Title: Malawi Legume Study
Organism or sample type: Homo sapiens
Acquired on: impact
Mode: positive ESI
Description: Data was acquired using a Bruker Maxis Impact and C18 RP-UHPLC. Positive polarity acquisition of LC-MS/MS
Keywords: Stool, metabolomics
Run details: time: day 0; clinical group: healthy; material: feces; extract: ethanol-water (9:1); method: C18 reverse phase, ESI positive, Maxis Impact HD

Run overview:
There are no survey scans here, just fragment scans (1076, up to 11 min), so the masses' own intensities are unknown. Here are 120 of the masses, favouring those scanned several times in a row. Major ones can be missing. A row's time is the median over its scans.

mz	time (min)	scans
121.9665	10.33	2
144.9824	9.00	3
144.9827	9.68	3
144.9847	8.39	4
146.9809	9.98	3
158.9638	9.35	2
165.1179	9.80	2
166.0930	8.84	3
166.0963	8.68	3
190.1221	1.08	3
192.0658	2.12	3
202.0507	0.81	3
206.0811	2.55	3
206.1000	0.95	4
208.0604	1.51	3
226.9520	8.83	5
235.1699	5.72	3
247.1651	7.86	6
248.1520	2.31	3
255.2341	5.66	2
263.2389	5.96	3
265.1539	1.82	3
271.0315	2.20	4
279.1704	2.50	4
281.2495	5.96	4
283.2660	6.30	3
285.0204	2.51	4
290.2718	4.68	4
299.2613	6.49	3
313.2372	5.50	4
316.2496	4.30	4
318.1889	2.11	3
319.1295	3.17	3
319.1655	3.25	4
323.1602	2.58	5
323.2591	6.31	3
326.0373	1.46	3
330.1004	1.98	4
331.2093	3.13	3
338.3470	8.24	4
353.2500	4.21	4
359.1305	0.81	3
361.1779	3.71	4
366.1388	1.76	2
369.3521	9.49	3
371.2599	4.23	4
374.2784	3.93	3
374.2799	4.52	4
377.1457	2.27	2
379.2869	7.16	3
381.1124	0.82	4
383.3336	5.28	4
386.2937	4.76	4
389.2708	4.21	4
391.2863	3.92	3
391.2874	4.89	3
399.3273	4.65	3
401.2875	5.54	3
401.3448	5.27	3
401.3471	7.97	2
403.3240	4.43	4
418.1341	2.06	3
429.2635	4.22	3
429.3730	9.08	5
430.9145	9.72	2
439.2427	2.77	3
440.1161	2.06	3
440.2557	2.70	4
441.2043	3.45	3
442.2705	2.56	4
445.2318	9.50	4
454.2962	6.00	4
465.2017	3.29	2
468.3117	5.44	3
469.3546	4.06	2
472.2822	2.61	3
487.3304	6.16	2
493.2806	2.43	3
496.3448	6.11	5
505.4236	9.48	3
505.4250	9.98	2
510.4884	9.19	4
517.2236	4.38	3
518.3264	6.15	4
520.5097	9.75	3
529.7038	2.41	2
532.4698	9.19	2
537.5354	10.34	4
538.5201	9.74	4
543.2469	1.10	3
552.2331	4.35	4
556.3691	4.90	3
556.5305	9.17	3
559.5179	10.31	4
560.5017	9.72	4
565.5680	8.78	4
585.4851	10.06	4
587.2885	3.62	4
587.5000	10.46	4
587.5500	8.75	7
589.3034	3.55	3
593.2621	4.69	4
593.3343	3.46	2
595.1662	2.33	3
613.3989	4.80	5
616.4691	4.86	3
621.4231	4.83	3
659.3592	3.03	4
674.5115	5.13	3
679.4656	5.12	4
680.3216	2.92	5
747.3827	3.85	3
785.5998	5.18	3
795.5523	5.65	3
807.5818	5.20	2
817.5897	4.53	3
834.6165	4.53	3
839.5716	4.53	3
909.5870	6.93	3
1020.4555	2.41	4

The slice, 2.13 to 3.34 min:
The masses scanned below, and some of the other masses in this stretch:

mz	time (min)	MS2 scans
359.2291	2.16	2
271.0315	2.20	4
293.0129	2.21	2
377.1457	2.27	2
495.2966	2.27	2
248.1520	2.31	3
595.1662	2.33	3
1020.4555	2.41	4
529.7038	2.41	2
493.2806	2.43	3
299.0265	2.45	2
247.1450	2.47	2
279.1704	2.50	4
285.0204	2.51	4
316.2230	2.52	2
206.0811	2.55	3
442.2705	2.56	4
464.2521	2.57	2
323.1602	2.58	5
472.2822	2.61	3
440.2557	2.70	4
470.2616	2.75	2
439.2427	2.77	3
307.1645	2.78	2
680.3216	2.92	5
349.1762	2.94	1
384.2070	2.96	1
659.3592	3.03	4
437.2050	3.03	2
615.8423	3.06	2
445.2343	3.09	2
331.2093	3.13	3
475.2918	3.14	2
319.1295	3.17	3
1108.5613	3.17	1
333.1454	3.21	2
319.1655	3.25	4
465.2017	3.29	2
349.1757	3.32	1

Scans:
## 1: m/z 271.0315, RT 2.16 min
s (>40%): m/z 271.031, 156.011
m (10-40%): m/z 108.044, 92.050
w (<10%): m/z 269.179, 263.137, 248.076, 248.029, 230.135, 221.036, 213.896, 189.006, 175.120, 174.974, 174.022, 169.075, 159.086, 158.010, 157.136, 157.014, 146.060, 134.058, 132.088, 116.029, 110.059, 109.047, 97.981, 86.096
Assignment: Level 2: sulfamethizole | C9H10N4O2S2 | [M+H]+ | Cc1nnc(NS(=O)(=O)c2ccc(N)cc2)s1. Compound class: Benzenoids / Benzene and substituted derivatives.
Peak assignments:
- 92.050 C6H6N+ (*c1ccc(N)cc1)
- 108.044 C6H6NO+
- 116.029 C3H6N3S+
- 156.011 C6H6NO2S+ (*S(=O)(=O)c1ccc(N)cc1)
- 158.010 C6H8NS2+
- 271.031 C9H11N4O2S2+ precursor

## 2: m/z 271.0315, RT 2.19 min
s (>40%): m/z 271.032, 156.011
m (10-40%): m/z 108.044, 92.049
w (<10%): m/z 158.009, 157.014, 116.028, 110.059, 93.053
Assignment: Neutral formula C9H10N4O2S2 ([M+H]+); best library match sulfamethizole, SMILES Cc1nnc(NS(=O)(=O)c2ccc(N)cc2)s1. (Benzene and substituted derivatives).
Peak assignments:
- 92.049 C6H6N+ (*c1ccc(N)cc1)
- 108.044 C6H6NO+
- 116.028 C3H6N3S+
- 156.011 C6H6NO2S+ (*S(=O)(=O)c1ccc(N)cc1)
- 158.009 C6H8NS2+
- 271.032 C9H11N4O2S2+ precursor

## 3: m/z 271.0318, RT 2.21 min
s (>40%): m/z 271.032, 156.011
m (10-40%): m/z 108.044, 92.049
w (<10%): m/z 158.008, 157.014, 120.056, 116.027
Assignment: Level 2: sulfamethizole | C9H10N4O2S2 | [M+H]+ | Cc1nnc(NS(=O)(=O)c2ccc(N)cc2)s1. Class: Benzenoids > Benzene and substituted derivatives.
Peak assignments:
- 92.049 C6H6N+ (*c1ccc(N)cc1)
- 108.044 C6H6NO+
- 116.027 C3H6N3S+
- 156.011 C6H6NO2S+ (*S(=O)(=O)c1ccc(N)cc1)
- 158.008 C6H8NS2+
- 271.032 C9H11N4O2S2+ precursor

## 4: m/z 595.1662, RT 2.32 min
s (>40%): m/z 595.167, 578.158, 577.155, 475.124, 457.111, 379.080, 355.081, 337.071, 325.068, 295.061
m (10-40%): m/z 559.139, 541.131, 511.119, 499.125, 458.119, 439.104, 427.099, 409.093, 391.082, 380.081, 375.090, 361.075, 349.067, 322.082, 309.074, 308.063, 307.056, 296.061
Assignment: Neutral formula C27H30O15 ([M+H]+); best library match Vicenin 2, SMILES O=c1cc(-c2ccc(O)cc2)oc2c(C3OC(CO)C(O)C(O)C3O)c(O)c(C3OC(CO)C(O)C(O)C3O)c(O)c12. The spectrum does not separate it from 5,7-dihydroxy-3-(4-hydroxyphenyl)-6,8-bis[3,4,5-trihydroxy-6-(hydroxymethyl)oxan-2-yl]chromen-4-one (O=c1c(-c2ccc(O)cc2)coc2c(C3OC(CO)C(O)C(O)C3O)c(O)c(C3OC(CO)C(O)C(O)C3O)c(O)c12). Class: Flavonoids.
Peak assignments:
- 295.061 C17H11O5+
- 309.074 C18H13O5+
- 337.071 C19H13O6+
- 355.081 C19H15O7+
- 361.075 C14H17O11+
- 375.090 C15H19O11+
- 409.093 C15H21O13+
- 427.099 C22H19O9+
- 439.104 C16H23O14+
- 457.111 C23H21O10+
- 475.124 C23H23O11+
- 499.125 C25H23O11+
- 511.119 C26H23O11+
- 541.131 C27H25O12+
- 559.139 C27H27O13+
- 577.155 C27H29O14+
- 595.167 C27H31O15+ precursor

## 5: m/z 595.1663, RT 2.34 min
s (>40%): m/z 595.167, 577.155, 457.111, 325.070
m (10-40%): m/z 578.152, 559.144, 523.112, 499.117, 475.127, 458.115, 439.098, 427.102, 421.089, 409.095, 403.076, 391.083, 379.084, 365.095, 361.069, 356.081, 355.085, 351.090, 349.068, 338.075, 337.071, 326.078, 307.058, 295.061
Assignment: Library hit: Vicenin 2; C27H30O15; [M+H]+; O=c1cc(-c2ccc(O)cc2)oc2c(C3OC(CO)C(O)C(O)C3O)c(O)c(C3OC(CO)C(O)C(O)C3O)c(O)c12. Compound class: Phenylpropanoids and polyketides > Flavonoids.
Peak assignments:
- 295.061 C17H11O5+
- 325.070 C18H13O6+
- 337.071 C19H13O6+
- 365.095 C10H21O14+
- 379.084 C14H19O12+
- 391.083 C15H19O12+
- 409.095 C15H21O13+
- 427.102 C22H19O9+
- 457.111 C23H21O10+
- 475.127 C23H23O11+
- 559.144 C27H27O13+
- 577.155 C27H29O14+
- 595.167 C27H31O15+ precursor

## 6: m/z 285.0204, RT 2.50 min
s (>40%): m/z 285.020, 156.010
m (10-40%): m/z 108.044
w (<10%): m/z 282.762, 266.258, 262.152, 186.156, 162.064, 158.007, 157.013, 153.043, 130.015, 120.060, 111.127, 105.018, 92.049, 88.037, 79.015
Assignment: Sulfachloropyridazine, Nc1ccc(S(=O)(=O)Nc2ccc(Cl)nn2)cc1; C10H9ClN4O2S, [M+H]+. No standard was run. Class: Benzene and substituted derivatives.
Peak assignments:
- 92.049 C6H6N+ (*c1ccc(N)cc1)
- 108.044 C6H6NO+
- 285.020 C10H10ClN4O2S+ precursor
Chance of each structure for C10H9ClN4O2S [M+H]+:
- Sulfachloropyridazine, Nc1ccc(S(=O)(=O)Nc2ccc(Cl)nn2)cc1, p=0.90
- Sulfaclozine, Nc1ccc(S(=O)(=O)Nc2cncc(Cl)n2)cc1, p=0.04
- other, p=0.06

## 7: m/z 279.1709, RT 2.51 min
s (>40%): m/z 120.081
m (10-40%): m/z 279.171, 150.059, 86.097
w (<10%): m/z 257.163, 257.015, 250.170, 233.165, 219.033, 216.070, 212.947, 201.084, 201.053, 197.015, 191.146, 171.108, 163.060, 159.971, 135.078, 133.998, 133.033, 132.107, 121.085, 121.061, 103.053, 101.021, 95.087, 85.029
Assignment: Likely formula C15H22N2O3 ([M+H]+, ion C15H23N2O3+). Class: Carboxylic acids and derivatives.
Peak assignments:
- 85.029 C4H5O2+
- 86.097 C5H12N+
- 95.087 C7H11+
- 103.053 C8H7+
- 120.081 C8H10N+
- 233.165 C14H21N2O+
- 279.171 C15H23N2O3+ precursor

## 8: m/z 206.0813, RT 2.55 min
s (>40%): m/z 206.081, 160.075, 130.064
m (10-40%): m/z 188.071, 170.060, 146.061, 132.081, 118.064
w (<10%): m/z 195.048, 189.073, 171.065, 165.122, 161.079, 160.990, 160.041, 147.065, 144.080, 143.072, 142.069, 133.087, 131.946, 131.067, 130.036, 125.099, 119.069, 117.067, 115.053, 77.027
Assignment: C11H11NO3, seen as [M+H]+. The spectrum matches Indolelactic acid, O=C(O)C(O)Cc1c[nH]c2ccccc12 (MSI level 2). Class: Organoheterocyclic compounds > Indoles and derivatives.
Peak assignments:
- 115.053 C9H7+
- 118.064 C8H8N+ (*c1c[nH]c2ccccc12)
- 130.064 C9H8N+ indolylmethyl (quinolinium)
- 132.081 C9H10N+ (*Cc1c[nH]c2ccccc12)
- 144.080 C10H10N+
- 146.061 C9H8NO+
- 160.075 C10H10NO+
- 170.060 C11H8NO+
- 188.071 C11H10NO2+
- 206.081 C11H12NO3+ precursor

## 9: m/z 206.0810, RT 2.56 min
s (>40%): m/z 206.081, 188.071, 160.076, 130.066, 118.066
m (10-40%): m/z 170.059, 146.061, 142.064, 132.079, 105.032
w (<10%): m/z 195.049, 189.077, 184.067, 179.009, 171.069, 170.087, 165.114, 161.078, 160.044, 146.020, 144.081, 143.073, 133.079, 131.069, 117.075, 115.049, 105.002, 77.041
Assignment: Level 2: Indolelactic acid | C11H11NO3 | [M+H]+ | O=C(O)C(O)Cc1c[nH]c2ccccc12. Class: Organoheterocyclic compounds > Indoles and derivatives.
Peak assignments:
- 118.066 C8H8N+ (*c1c[nH]c2ccccc12)
- 130.066 C9H8N+ indolylmethyl (quinolinium)
- 142.064 C10H8N+
- 144.081 C10H10N+
- 146.061 C9H8NO+
- 160.076 C10H10NO+
- 170.059 C11H8NO+
- 188.071 C11H10NO2+
- 206.081 C11H12NO3+ precursor

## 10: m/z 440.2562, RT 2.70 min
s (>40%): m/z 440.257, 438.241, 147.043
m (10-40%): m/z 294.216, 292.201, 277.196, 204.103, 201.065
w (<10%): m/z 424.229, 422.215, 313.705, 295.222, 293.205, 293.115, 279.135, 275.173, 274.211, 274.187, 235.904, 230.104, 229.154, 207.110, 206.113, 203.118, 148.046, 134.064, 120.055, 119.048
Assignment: Likely formula C25H33N3O4 ([M+H]+, ion C25H34N3O4+).
Peak assignments:
- 119.048 C8H7O+
- 120.055 C6H6N3+
- 147.043 C9H7O2+
- 201.065 C11H9N2O2+
- 203.118 C12H15N2O+
- 204.103 C12H14NO2+
- 206.113 C7H16N3O4+
- 229.154 C11H21N2O3+
- 274.211 C13H28N3O3+
- 275.173 C16H23N2O2+
- 277.196 C21H25+
- 292.201 C16H26N3O2+
- 293.115 C19H17O3+
- 294.216 C16H28N3O2+
- 440.257 C25H34N3O4+ precursor

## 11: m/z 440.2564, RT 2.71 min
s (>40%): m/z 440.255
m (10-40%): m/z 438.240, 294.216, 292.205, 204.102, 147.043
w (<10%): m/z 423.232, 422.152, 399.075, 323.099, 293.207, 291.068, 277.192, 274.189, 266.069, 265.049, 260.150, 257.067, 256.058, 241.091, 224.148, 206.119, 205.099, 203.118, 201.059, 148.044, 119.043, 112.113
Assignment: Likely formula C25H33N3O4 ([M+H]+, ion C25H34N3O4+).
Peak assignments:
- 112.113 C7H14N+
- 147.043 C9H7O2+
- 203.118 C12H15N2O+
- 204.102 C12H14NO2+
- 205.099 C11H13N2O2+
- 206.119 C12H16NO2+
- 256.058 C14H10NO4+
- 277.192 C16H25N2O2+
- 294.216 C16H28N3O2+
- 423.232 C25H31N2O4+
- 440.255 C25H34N3O4+ precursor

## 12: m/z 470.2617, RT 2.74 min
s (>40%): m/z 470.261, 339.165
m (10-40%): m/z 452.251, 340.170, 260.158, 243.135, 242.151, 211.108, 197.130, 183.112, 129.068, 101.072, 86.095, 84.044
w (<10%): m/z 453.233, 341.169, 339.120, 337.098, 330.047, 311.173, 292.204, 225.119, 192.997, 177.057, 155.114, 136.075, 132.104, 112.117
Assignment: Likely formula C21H35N5O7 ([M+H]+, ion C21H36N5O7+). Class: Polypeptides.
Peak assignments:
- 84.044 C4H6NO+
- 86.095 C5H12N+
- 101.072 C4H9N2O+
- 132.104 C6H14NO2+
- 136.075 C8H10NO+
- 183.112 C9H15N2O2+
- 197.130 C10H17N2O2+
- 211.108 C10H15N2O3+
- 225.119 C6H17N4O5+
- 242.151 C11H20N3O3+
- 260.158 C11H22N3O4+
- 292.204 C16H26N3O2+
- 339.120 C15H19N2O7+
- 339.165 C15H23N4O5+
- 452.251 C21H34N5O6+
- 453.233 C21H33N4O7+
- 470.261 C21H36N5O7+ precursor
Chance of each structure for C21H35N5O7 [M+H]+:
- CC(C)CC(NC(=O)C(CCC(N)=O)NC(=O)C(NC(=O)C1CCC(=O)N1)C(C)C)C(=O)O (in silico), p=0.12
- CCC(C)C(NC(=O)C(CCC(N)=O)NC(=O)C(NC(=O)C1CCC(=O)N1)C(C)C)C(=O)O (in silico), p=0.07
- other, p=0.81

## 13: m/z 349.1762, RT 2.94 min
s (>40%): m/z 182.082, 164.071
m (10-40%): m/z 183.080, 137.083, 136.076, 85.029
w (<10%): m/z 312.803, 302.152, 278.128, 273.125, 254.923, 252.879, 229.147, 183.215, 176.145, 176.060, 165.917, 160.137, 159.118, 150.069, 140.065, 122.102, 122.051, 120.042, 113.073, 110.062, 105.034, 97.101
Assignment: Small ions: 110.062 C6H8NO+, 97.101 C7H13+.

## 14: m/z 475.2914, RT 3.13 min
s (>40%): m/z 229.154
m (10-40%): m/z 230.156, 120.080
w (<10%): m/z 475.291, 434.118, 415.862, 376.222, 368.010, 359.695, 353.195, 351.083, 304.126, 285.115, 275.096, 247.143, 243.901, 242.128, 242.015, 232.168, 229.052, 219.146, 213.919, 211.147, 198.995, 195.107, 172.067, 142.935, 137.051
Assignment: Likely formula C25H38N4O5 ([M+H]+, ion C25H39N4O5+).
Peak assignments:
- 120.080 C8H10N+
- 219.146 C8H19N4O3+
- 229.154 C11H21N2O3+
- 475.291 C25H39N4O5+ precursor
Chance of each structure for C25H38N4O5 [M+H]+:
- CCC(C)C(NC(=O)C1CCCN1C(=O)C(Cc1ccccc1)NC(=O)C(N)C(C)C)C(=O)O (in silico), p=0.12
- CC(C)CC(NC(=O)C1CCCN1C(=O)C(Cc1ccccc1)NC(=O)C(N)C(C)C)C(=O)O (in silico), p=0.05
- other, p=0.83

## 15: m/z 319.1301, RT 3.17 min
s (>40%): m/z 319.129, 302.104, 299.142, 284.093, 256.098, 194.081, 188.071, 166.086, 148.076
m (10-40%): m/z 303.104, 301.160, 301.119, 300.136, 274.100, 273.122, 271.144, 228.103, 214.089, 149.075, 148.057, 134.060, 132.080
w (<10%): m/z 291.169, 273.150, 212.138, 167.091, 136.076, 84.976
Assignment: Best ion formula, uncertain: C16H19N2O5+.
Peak assignments:
- 132.080 C9H10N+
- 134.060 C8H8NO+
- 136.076 C8H10NO+
- 148.076 C9H10NO+
- 166.086 C9H12NO2+
- 188.071 C11H10NO2+
- 194.081 C10H12NO3+
- 214.089 C13H12NO2+
- 228.103 C14H14NO2+
- 256.098 C15H14NO3+
- 273.122 C15H17N2O3+
- 284.093 C16H14NO4+
- 301.119 C16H17N2O4+
- 302.104 C16H16NO5+
- 319.129 C16H19N2O5+ precursor

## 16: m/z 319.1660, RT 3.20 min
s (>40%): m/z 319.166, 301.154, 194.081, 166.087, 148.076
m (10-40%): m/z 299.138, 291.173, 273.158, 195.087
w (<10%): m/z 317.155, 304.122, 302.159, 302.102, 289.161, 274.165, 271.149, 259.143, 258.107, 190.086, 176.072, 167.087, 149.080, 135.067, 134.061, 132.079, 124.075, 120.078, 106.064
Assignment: Likely formula C17H22N2O4 ([M+H]+, ion C17H23N2O4+).
Peak assignments:
- 132.079 C9H10N+
- 134.061 C8H8NO+
- 148.076 C9H10NO+
- 166.087 C9H12NO2+
- 167.087 C13H11+
- 176.072 C10H10NO2+
- 194.081 C10H12NO3+
- 259.143 C15H19N2O2+
- 273.158 C16H21N2O2+
- 291.173 C16H23N2O3+
- 301.154 C17H21N2O3+
- 319.166 C17H23N2O4+ precursor

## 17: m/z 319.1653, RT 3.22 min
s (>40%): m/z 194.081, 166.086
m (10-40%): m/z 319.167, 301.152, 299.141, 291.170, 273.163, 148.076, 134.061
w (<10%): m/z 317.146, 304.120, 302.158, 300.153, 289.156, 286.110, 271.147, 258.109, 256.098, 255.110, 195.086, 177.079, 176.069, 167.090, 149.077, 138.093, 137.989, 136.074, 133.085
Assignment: Likely formula C17H22N2O4 ([M+H]+, ion C17H23N2O4+).
Peak assignments:
- 134.061 C8H8NO+
- 136.074 C8H10NO+
- 138.093 C8H12NO+
- 148.076 C9H10NO+
- 166.086 C9H12NO2+
- 176.069 C10H10NO2+
- 194.081 C10H12NO3+
- 255.110 C15H15N2O2+
- 256.098 C15H14NO3+
- 271.147 C16H19N2O2+
- 273.163 C16H21N2O2+
- 289.156 C16H21N2O3+
- 291.170 C16H23N2O3+
- 301.152 C17H21N2O3+
- 319.167 C17H23N2O4+ precursor

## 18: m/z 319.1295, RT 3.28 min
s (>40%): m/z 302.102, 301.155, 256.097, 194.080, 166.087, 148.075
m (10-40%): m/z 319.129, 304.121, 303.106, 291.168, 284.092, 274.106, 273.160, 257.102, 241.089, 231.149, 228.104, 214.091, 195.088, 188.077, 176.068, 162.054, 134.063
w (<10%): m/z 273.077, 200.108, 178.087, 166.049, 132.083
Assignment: Best ion formula, uncertain: C16H19N2O5+.
Peak assignments:
- 148.075 C9H10NO+
- 162.054 C9H8NO2+
- 166.049 C8H8NO3+
- 166.087 C9H12NO2+
- 178.087 C10H12NO2+
- 194.080 C10H12NO3+
- 200.108 C13H14NO+
- 228.104 C14H14NO2+
- 231.149 C14H19N2O+
- 241.089 C15H13O3+
- 256.097 C15H14NO3+
- 273.077 C15H13O5+
- 274.106 C15H16NO4+
- 284.092 C16H14NO4+
- 302.102 C16H16NO5+
- 319.129 C16H19N2O5+ precursor

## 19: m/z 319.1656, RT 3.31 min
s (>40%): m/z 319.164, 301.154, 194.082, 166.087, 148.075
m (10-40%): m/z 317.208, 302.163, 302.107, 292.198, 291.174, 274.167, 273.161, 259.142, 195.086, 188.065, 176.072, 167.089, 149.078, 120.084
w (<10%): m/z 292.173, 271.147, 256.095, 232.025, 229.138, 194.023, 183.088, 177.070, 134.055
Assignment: Likely formula C17H22N2O4 ([M+H]+, ion C17H23N2O4+).
Peak assignments:
- 148.075 C9H10NO+
- 166.087 C9H12NO2+
- 176.072 C10H10NO2+
- 177.070 C14H9+
- 194.082 C10H12NO3+
- 256.095 C15H14NO3+
- 259.142 C15H19N2O2+
- 271.147 C16H19N2O2+
- 273.161 C16H21N2O2+
- 301.154 C17H21N2O3+
- 319.164 C17H23N2O4+ precursor

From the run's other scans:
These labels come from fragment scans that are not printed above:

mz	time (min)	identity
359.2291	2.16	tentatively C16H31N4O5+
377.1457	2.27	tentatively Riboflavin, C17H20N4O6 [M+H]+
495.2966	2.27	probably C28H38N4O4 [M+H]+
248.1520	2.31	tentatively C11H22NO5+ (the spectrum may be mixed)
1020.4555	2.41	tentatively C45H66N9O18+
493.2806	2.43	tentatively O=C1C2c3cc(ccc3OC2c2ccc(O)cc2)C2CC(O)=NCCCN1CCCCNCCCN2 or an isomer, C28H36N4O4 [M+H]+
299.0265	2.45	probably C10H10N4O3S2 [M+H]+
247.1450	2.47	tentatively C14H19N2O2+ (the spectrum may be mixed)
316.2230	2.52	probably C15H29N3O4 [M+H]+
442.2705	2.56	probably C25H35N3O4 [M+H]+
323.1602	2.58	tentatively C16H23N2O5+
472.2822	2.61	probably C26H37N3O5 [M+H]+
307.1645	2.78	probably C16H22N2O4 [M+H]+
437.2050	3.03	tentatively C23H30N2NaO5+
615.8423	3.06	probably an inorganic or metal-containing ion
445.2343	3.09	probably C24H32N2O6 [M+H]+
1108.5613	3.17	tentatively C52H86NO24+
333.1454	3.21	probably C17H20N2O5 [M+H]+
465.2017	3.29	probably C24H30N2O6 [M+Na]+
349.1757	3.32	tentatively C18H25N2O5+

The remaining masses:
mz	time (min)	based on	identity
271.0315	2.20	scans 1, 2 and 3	putatively sulfamethizole, C9H10N4O2S2 [M+H]+, often an added standard
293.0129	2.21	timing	probably [M+Na]+ of the molecule that gives 271.0315 (putatively sulfamethizole), often an added standard
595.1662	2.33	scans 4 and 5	putatively Vicenin 2 or an isomer, C27H30O15 [M+H]+
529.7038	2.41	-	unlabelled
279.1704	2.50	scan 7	probably C15H22N2O3 [M+H]+
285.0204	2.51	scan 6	Sulfachloropyridazine, C10H9ClN4O2S [M+H]+, often an added standard
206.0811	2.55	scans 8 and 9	putatively Indolelactic acid, C11H11NO3 [M+H]+
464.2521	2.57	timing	probably [M+Na]+ of the molecule that gives 442.2705 (C25H35N3O4)
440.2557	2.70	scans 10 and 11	probably C25H33N3O4 [M+H]+
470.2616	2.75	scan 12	probably C21H35N5O7 [M+H]+
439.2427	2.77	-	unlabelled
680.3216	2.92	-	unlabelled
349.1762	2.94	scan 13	unlabelled
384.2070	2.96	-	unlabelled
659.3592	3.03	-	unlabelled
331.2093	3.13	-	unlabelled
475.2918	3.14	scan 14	probably C25H38N4O5 [M+H]+
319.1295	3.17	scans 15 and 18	tentatively C16H19N2O5+
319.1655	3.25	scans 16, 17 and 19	probably C17H22N2O4 [M+H]+

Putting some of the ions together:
- At 2.20 min, 2 masses probably come from one molecule, putatively sulfamethizole (C9H10N4O2S2), often an added standard: 271.0315 [M+H]+ and 293.0129 [M+Na]+.
- At 2.56 min, 2 masses probably come from one molecule, C25H35N3O4: 442.2705 [M+H]+ and 464.2521 [M+Na]+.